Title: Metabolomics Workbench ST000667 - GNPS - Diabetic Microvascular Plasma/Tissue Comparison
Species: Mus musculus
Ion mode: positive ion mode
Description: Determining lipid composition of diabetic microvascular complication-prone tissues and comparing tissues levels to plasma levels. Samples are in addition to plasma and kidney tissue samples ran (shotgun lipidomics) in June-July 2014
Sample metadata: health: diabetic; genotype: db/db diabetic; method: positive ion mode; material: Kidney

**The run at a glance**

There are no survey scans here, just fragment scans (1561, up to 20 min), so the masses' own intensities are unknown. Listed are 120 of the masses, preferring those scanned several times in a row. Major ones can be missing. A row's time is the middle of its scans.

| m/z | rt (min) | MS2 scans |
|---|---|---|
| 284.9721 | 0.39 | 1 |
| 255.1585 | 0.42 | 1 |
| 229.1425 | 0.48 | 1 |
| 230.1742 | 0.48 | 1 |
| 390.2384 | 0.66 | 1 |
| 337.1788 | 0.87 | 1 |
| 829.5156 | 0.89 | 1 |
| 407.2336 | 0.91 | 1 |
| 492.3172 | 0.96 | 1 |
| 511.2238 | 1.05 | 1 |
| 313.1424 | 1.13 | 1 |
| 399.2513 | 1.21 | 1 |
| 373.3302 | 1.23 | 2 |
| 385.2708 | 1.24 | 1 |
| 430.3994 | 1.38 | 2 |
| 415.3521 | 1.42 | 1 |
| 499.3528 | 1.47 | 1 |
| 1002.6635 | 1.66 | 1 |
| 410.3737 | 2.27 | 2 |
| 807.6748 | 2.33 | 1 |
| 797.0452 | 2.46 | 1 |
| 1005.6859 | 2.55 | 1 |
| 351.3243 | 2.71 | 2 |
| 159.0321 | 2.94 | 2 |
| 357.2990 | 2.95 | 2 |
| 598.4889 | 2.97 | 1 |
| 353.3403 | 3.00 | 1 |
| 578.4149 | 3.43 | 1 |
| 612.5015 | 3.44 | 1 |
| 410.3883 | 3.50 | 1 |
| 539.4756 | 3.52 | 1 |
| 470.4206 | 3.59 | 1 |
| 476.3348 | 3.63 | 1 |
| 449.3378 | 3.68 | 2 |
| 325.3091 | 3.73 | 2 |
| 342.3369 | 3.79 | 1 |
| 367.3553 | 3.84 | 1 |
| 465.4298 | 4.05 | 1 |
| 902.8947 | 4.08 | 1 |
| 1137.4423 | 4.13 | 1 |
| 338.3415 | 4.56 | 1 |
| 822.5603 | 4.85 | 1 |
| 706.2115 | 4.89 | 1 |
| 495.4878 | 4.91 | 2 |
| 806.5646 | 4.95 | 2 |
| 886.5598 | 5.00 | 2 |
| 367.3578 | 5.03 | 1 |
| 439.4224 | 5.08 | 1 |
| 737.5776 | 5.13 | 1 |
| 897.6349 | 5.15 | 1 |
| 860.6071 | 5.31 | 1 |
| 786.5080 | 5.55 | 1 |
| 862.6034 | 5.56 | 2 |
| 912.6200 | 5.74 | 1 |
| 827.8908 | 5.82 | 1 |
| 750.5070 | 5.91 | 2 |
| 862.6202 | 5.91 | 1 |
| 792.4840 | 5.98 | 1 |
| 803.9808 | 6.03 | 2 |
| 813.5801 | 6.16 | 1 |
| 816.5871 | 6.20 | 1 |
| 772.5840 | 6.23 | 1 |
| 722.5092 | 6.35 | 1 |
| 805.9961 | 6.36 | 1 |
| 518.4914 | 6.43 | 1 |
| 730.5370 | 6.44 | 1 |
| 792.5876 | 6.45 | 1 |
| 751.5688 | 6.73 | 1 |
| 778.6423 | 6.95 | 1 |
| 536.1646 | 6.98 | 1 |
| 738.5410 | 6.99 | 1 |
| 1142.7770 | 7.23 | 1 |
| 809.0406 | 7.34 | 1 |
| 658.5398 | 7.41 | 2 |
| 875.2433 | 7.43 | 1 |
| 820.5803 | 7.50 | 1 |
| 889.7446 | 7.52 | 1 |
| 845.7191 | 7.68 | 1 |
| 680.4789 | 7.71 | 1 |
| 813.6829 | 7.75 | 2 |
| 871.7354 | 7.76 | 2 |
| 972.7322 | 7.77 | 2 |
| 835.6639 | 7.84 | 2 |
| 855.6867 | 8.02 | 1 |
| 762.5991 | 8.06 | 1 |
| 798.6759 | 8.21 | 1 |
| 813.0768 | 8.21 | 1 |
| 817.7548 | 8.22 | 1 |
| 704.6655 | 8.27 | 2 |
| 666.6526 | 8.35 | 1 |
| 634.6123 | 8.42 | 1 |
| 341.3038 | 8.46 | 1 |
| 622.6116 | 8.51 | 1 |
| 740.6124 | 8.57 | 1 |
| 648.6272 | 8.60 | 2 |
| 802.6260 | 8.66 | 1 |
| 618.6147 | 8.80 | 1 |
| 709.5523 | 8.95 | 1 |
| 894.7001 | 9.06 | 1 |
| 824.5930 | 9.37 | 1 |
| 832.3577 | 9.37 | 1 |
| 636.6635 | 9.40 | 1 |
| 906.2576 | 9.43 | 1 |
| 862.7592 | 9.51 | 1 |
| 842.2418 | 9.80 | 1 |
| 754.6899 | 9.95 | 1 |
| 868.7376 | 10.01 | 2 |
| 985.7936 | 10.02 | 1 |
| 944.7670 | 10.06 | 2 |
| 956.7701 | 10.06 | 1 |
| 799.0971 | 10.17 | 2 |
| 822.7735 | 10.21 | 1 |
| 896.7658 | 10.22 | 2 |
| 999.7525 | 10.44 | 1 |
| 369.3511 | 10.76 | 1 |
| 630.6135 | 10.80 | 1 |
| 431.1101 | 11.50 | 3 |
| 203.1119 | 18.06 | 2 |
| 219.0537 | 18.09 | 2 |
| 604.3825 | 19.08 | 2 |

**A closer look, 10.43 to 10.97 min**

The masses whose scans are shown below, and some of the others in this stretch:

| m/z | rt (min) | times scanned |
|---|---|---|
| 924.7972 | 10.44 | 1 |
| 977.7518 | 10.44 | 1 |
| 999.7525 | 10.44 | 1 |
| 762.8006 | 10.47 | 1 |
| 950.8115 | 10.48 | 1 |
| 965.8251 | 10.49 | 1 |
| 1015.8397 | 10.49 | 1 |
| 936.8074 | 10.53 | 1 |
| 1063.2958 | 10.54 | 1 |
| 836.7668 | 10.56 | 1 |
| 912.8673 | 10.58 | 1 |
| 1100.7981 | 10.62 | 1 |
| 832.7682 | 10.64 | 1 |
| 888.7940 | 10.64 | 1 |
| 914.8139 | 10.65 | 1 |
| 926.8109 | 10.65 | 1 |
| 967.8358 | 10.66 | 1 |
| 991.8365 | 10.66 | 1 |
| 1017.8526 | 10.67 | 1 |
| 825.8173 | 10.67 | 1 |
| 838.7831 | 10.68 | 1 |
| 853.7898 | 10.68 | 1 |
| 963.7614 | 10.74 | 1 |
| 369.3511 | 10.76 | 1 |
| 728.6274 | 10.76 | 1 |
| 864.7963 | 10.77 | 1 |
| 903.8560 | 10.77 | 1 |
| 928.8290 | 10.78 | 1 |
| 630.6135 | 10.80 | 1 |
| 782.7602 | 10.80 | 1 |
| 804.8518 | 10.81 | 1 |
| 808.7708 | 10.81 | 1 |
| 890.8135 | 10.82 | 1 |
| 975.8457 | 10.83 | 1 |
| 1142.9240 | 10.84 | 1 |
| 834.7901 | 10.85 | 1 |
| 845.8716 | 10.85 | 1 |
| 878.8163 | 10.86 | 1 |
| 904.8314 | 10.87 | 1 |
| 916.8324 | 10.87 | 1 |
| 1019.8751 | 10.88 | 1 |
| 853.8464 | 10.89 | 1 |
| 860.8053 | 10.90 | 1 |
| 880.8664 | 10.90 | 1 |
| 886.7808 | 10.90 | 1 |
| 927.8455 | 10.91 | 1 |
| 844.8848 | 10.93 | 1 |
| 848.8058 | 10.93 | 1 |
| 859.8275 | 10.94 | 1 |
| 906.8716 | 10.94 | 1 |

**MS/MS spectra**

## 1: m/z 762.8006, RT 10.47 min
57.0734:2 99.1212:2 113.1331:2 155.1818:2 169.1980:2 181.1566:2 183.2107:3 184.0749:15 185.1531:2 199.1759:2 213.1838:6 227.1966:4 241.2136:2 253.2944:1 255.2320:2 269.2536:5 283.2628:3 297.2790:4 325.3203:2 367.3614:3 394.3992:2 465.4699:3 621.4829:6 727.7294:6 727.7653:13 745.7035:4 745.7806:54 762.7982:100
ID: Precursor loses NH3 to 745.7806, H2O + NH3 to 727.7653.

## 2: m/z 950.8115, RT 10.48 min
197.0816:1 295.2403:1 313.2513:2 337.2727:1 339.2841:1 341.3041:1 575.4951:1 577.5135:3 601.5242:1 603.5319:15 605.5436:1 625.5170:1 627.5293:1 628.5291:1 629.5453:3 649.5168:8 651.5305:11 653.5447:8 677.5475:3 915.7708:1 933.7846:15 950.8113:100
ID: Ion formula C61H108NO6+; adduct and structure open.

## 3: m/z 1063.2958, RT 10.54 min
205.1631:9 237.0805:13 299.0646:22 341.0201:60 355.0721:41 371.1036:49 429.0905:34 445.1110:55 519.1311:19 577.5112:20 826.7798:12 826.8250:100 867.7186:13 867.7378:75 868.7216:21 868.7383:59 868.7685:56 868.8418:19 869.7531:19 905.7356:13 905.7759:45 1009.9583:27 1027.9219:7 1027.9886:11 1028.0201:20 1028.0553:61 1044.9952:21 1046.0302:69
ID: Reads as siloxane background ion. A better scan would help confirm this. (p = 0.93)

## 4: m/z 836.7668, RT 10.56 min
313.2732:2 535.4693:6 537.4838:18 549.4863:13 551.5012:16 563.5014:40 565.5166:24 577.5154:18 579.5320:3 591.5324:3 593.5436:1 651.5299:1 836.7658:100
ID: [M+NH4]+ of TG 49:1, C52H98O6 (rule-based lipid annotation). Sum composition; the individual chains are not resolved.
Peak assignments: 836.7658 = C52H102NO6+ precursor | 591.5324 = C38H71O4+ | 579.5320 = C37H71O4+ | 565.5166 = C36H69O4+ | 563.5014 = C36H67O4+ | 551.5012 = C35H67O4+ | 549.4863 = C35H65O4+ | 535.4693 = C34H63O4+ | 313.2732 = C19H37O3+

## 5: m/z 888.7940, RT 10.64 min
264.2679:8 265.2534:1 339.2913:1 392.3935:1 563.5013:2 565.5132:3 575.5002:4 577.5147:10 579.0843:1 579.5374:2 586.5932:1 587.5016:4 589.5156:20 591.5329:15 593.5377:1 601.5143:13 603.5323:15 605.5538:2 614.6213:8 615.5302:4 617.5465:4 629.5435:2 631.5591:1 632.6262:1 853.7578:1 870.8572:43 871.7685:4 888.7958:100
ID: Lipid: TG 53:3 (C56H102O6, [M+NH4]+).
Peak assignments: 888.7958 = C56H106NO6+ precursor | 614.6213 = C42H80NO+ | 605.5538 = C39H73O4+ | 603.5323 = C39H71O4+ | 591.5329 = C38H71O4+ | 589.5156 = C38H69O4+ | 587.5016 = C38H67O4+ | 579.5374 = C37H71O4+ | 575.5002 = C37H67O4+ | 563.5013 = C36H67O4+ | 264.2679 = C18H34N+

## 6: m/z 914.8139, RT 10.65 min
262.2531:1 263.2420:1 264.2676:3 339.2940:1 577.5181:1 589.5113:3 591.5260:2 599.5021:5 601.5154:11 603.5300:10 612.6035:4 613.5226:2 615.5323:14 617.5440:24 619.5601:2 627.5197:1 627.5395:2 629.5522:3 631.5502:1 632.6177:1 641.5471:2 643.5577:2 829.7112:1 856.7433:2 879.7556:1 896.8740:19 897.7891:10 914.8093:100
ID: triacylglycerol; TG 55:4; C58H104O6; [M+NH4]+.
Peak assignments: 914.8093 = C58H108NO6+ precursor | 897.7891 = C58H105O6+ (loss of NH3) | 856.7433 = C54H98NO6+ (loss of C4H10) | 641.5471 = C42H73O4+ | 629.5522 = C41H73O4+ | 627.5395 = C41H71O4+ | 615.5323 = C40H71O4+ | 613.5226 = C40H69O4+ | 601.5154 = C39H69O4+ | 599.5021 = C39H67O4+ | 589.5113 = C37H67NO4+• | 577.5181 = C37H69O4+ | 264.2676 = C18H34N+

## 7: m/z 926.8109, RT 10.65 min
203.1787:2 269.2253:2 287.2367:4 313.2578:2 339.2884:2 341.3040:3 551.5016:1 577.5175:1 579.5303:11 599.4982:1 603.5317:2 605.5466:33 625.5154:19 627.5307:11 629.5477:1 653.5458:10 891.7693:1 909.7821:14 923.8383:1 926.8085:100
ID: Precursor ion composition C59H108NO6+; no structure assigned.
Peak assignments: 926.8085 = C59H108NO6+ precursor | 625.5154 = C41H69O4+ | 603.5317 = C39H71O4+ | 341.3040 = C21H41O3+ | 339.2884 = C21H39O3+ | 287.2367 = C20H31O+ | 269.2253 = C20H29+ | 203.1787 = C15H23+

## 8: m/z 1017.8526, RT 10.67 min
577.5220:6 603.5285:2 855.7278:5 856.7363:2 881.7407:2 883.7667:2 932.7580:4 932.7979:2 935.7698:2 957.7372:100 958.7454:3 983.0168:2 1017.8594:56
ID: Ion formula probably C65H113N2O6+. Another ion of the same compound would help confirm this. Much of the strong signal is not assigned to this ion.

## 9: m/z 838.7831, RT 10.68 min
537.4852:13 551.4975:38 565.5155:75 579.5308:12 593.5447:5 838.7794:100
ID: Level 3: TG 49:0 | C52H100O6 | [M+NH4]+. Sum composition; the individual chains are not resolved.
Peak assignments: 838.7794 = C52H104NO6+ precursor | 537.4852 = C34H65O4+

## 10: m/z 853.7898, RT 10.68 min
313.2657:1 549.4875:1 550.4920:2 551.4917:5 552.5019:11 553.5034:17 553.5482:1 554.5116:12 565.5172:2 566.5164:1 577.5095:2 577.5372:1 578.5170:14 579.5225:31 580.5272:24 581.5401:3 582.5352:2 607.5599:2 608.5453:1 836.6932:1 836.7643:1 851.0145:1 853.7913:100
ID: Ion formula probably C52H105N2O6+. Another ion of the same compound would help confirm this. (p = 0.52).
Peak assignments: 853.7913 = C52H105N2O6+ precursor | 580.5272 = C36H70NO4+ | 565.5172 = C36H69O4+ | 554.5116 = C34H68NO4+ | 552.5019 = C34H66NO4+

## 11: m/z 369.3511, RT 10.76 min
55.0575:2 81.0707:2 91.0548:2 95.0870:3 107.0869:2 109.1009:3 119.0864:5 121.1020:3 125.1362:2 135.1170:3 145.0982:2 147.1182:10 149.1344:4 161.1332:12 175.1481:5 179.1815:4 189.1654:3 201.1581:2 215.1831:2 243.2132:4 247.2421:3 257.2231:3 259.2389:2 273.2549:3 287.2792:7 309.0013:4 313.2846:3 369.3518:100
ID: Ion formula C27H45+; adduct and structure open. (p = 0.94). Class: Steroids and steroid derivatives.
Peak assignments: 369.3518 = C27H45+ precursor | 247.2421 = C18H31+ | 189.1654 = C14H21+ | 175.1481 = C13H19+ | 161.1332 = C12H17+ | 147.1182 = C11H15+ | 135.1170 = C10H15+ | 121.1020 = C9H13+ | 119.0864 = C9H11+ | 109.1009 = C8H13+ | 107.0869 = C8H11+ | 91.0548 = C7H7+ | 81.0707 = C6H9+
Possible structures (probability): CC(C)CCCC(C)C1CCC2C3C=CC4=CCCCC4(C)C3CCC12C as [M+H]+: 14% | Cholesterol, CC(C)CCCC(C)C1CCC2C3CC=C4CC(O)CCC4(C)C3CCC12C as [M+H-H2O]+: 10% | none of these: 76%

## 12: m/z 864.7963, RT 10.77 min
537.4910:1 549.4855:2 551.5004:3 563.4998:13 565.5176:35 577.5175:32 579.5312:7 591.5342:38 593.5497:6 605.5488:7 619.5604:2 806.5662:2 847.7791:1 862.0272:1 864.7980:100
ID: Level 3: TG 51:1 | C54H102O6 | [M+NH4]+.
Peak assignments: 864.7980 = C54H106NO6+ precursor | 605.5488 = C39H73O4+ | 593.5497 = C38H73O4+ | 591.5342 = C38H71O4+ | 579.5312 = C37H71O4+ | 577.5175 = C37H69O4+ | 565.5176 = C36H69O4+ | 551.5004 = C35H67O4+ | 549.4855 = C35H65O4+

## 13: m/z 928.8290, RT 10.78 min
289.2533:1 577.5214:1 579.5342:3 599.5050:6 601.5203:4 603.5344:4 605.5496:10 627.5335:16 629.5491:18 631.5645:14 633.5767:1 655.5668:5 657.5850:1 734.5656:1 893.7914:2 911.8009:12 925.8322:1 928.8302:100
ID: Level 3: TG 56:4 | C59H106O6 | [M+NH4]+.
Peak assignments: 928.8302 = C59H110NO6+ precursor | 911.8009 = C59H107O6+ (loss of NH3) | 893.7914 = C59H105O5+ (loss of H2O + NH3) | 655.5668 = C43H75O4+ | 631.5645 = C41H75O4+ | 629.5491 = C41H73O4+ | 627.5335 = C41H71O4+ | 605.5496 = C39H73O4+ | 603.5344 = C39H71O4+ | 601.5203 = C39H69O4+ | 599.5050 = C39H67O4+ | 579.5342 = C37H71O4+ | 577.5214 = C37H69O4+ | 289.2533 = C20H33O+

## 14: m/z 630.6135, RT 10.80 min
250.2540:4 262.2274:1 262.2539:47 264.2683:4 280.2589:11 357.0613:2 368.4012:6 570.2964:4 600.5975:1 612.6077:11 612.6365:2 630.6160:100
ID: Ion C42H80NO2+, likely [M+H-H2O]+ of C42H81NO3; structure open. (p = 0.96).
Peak assignments: 630.6160 = C42H80NO2+ precursor | 612.6077 = C42H78NO+ (loss of H2O) | 264.2683 = C18H34N+ | 262.2539 = C18H32N+ | 250.2540 = C17H32N+

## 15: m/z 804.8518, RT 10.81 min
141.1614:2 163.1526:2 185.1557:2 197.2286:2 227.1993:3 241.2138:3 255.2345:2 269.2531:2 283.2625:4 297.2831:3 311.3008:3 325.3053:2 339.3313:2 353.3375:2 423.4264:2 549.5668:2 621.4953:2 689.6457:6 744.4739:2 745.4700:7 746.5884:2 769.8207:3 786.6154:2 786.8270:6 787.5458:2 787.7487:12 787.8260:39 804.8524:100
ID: Ion formula probably C54H110NO2+. (p = 0.54).
Peak assignments: 804.8524 = C54H110NO2+ precursor | 787.8260 = C54H107O2+ (loss of NH3) | 769.8207 = C54H105O+ (loss of H2O + NH3) | 283.2625 = C18H35O2+ | 227.1993 = C14H27O2+

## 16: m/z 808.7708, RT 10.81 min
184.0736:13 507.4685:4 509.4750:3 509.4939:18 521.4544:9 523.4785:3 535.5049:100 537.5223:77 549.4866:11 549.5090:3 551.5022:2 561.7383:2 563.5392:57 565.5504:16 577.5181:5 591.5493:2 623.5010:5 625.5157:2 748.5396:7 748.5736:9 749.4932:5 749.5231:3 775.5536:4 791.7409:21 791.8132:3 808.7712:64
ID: Ion formula C51H102NO5+; adduct and structure open. A better scan would help confirm this. (p = 0.91).
Peak assignments: 808.7712 = C51H102NO5+ precursor | 563.5392 = C37H71O3+ | 537.5223 = C35H69O3+ | 509.4939 = C33H65O3+

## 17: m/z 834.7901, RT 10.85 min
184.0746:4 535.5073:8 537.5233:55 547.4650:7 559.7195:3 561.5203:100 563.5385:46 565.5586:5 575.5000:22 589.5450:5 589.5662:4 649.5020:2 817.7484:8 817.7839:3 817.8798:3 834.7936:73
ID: Ion formula C53H104NO5+; adduct and structure open.

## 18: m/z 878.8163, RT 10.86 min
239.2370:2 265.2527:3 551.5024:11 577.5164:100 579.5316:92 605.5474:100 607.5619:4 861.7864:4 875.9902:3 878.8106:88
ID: [M+NH4]+ of TG 52:1, C55H104O6 (rule-based lipid annotation).
Peak assignments: 878.8106 = C55H108NO6+ precursor | 861.7864 = C55H105O6+ (loss of NH3) | 605.5474 = C39H73O4+ | 579.5316 = C37H71O4+ | 577.5164 = C37H69O4+ | 551.5024 = C35H67O4+

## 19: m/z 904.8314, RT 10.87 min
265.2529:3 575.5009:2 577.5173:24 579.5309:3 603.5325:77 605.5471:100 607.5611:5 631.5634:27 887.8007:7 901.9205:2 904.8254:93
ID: Lipid: TG 54:2 (C57H106O6, [M+NH4]+). Sum composition; the individual chains are not resolved.
Peak assignments: 904.8254 = C57H110NO6+ precursor | 631.5634 = C41H75O4+ | 605.5471 = C39H73O4+ | 603.5325 = C39H71O4+ | 577.5173 = C37H69O4+

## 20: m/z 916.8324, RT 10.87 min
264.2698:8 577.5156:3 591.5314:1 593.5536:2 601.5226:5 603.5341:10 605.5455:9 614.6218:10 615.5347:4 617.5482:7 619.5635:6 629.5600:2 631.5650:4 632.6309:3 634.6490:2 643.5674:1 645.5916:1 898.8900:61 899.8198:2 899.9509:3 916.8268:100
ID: Ion formula C58H110NO6+; adduct and structure open.

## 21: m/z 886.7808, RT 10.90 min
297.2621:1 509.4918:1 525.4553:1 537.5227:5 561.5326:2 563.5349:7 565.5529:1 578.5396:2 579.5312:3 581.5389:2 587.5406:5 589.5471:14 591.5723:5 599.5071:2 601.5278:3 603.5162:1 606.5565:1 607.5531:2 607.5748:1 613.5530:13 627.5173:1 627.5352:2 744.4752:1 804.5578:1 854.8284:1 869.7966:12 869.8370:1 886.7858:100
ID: Ion formula probably C56H104NO6+. (p = 0.76). Class: Glycerolipids.
Peak assignments: 886.7858 = C56H104NO6+ precursor | 627.5352 = C41H71O4+ | 613.5530 = C41H73O3+ | 599.5071 = C39H67O4+ | 591.5723 = C39H75O3+ | 589.5471 = C38H71NO3+• | 587.5406 = C39H71O3+ | 579.5312 = C37H71O4+ | 578.5396 = C41H70O+• | 565.5529 = C37H73O3+ | 537.5227 = C35H69O3+

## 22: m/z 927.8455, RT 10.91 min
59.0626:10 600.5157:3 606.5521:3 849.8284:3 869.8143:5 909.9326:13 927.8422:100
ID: Ion formula probably C59H111N2O5+. Another ion of the same compound would help confirm this.

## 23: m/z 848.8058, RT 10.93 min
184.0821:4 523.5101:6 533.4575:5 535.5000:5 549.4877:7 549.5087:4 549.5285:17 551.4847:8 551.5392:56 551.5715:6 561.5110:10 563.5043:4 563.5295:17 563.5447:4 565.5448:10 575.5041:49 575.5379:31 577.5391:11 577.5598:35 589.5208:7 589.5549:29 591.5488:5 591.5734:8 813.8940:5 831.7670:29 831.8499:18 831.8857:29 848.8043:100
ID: Ion formula probably C54H106NO5+. (p = 0.77). Class: Glycerolipids.
Peak assignments: 848.8043 = C54H106NO5+ precursor | 591.5734 = C39H75O3+ | 589.5549 = C39H73O3+ | 577.5598 = C38H73O3+ | 575.5379 = C38H71O3+ | 563.5447 = C37H71O3+ | 563.5043 = C36H67O4+ | 561.5110 = C36H67NO3+• | 551.5392 = C36H71O3+ | 549.5285 = C36H69O3+ | 549.4877 = C35H65O4+ | 523.5101 = C34H67O3+

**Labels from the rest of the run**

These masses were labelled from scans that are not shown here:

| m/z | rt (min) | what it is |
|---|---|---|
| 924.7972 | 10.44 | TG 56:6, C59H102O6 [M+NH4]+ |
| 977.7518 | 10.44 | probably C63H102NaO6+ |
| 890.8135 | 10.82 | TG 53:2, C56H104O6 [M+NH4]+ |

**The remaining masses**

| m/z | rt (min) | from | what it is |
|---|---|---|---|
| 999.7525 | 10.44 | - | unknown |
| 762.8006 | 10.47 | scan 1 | unknown |
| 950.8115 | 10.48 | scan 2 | probably C61H108NO6+ |
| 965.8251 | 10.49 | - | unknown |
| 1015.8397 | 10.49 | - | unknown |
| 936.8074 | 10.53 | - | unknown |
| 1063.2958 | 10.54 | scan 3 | probably a siloxane background ion |
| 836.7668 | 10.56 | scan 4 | TG 49:1, C52H98O6 [M+NH4]+ |
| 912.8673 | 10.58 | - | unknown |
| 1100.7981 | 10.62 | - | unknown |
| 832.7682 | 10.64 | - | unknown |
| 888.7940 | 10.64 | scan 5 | TG 53:3, C56H102O6 [M+NH4]+ |
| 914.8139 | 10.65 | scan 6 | TG 55:4, C58H104O6 [M+NH4]+ |
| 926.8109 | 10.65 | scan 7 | C59H108NO6+ |
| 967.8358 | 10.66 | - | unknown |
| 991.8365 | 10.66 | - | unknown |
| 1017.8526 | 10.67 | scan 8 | tentatively C65H113N2O6+ (the spectrum may be mixed) |
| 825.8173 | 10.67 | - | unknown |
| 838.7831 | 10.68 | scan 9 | TG 49:0, C52H100O6 [M+NH4]+ |
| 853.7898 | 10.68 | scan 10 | tentatively C52H105N2O6+ |
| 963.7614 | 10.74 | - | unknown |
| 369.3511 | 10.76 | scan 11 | C27H45+ |
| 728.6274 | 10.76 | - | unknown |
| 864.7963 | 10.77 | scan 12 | TG 51:1, C54H102O6 [M+NH4]+ |
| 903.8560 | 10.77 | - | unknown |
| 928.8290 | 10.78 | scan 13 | TG 56:4, C59H106O6 [M+NH4]+ |
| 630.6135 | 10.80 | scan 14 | probably C42H81NO3 [M+H-H2O]+ |
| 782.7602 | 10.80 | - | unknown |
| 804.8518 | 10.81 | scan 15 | tentatively C54H110NO2+ |
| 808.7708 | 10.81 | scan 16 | probably C51H102NO5+ |
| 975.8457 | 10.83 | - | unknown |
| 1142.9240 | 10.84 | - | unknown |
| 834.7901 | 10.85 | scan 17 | probably C53H104NO5+ |
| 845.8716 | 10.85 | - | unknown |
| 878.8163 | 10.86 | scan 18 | TG 52:1, C55H104O6 [M+NH4]+ |
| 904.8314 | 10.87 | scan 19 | TG 54:2, C57H106O6 [M+NH4]+ |
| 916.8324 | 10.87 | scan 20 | probably C58H110NO6+ |
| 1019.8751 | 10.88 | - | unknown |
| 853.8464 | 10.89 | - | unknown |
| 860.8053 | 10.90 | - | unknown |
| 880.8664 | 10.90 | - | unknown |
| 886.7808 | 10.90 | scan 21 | tentatively C56H104NO6+ |
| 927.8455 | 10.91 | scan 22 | tentatively C59H111N2O5+ |
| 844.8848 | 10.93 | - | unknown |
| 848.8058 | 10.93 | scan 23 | tentatively C54H106NO5+ |
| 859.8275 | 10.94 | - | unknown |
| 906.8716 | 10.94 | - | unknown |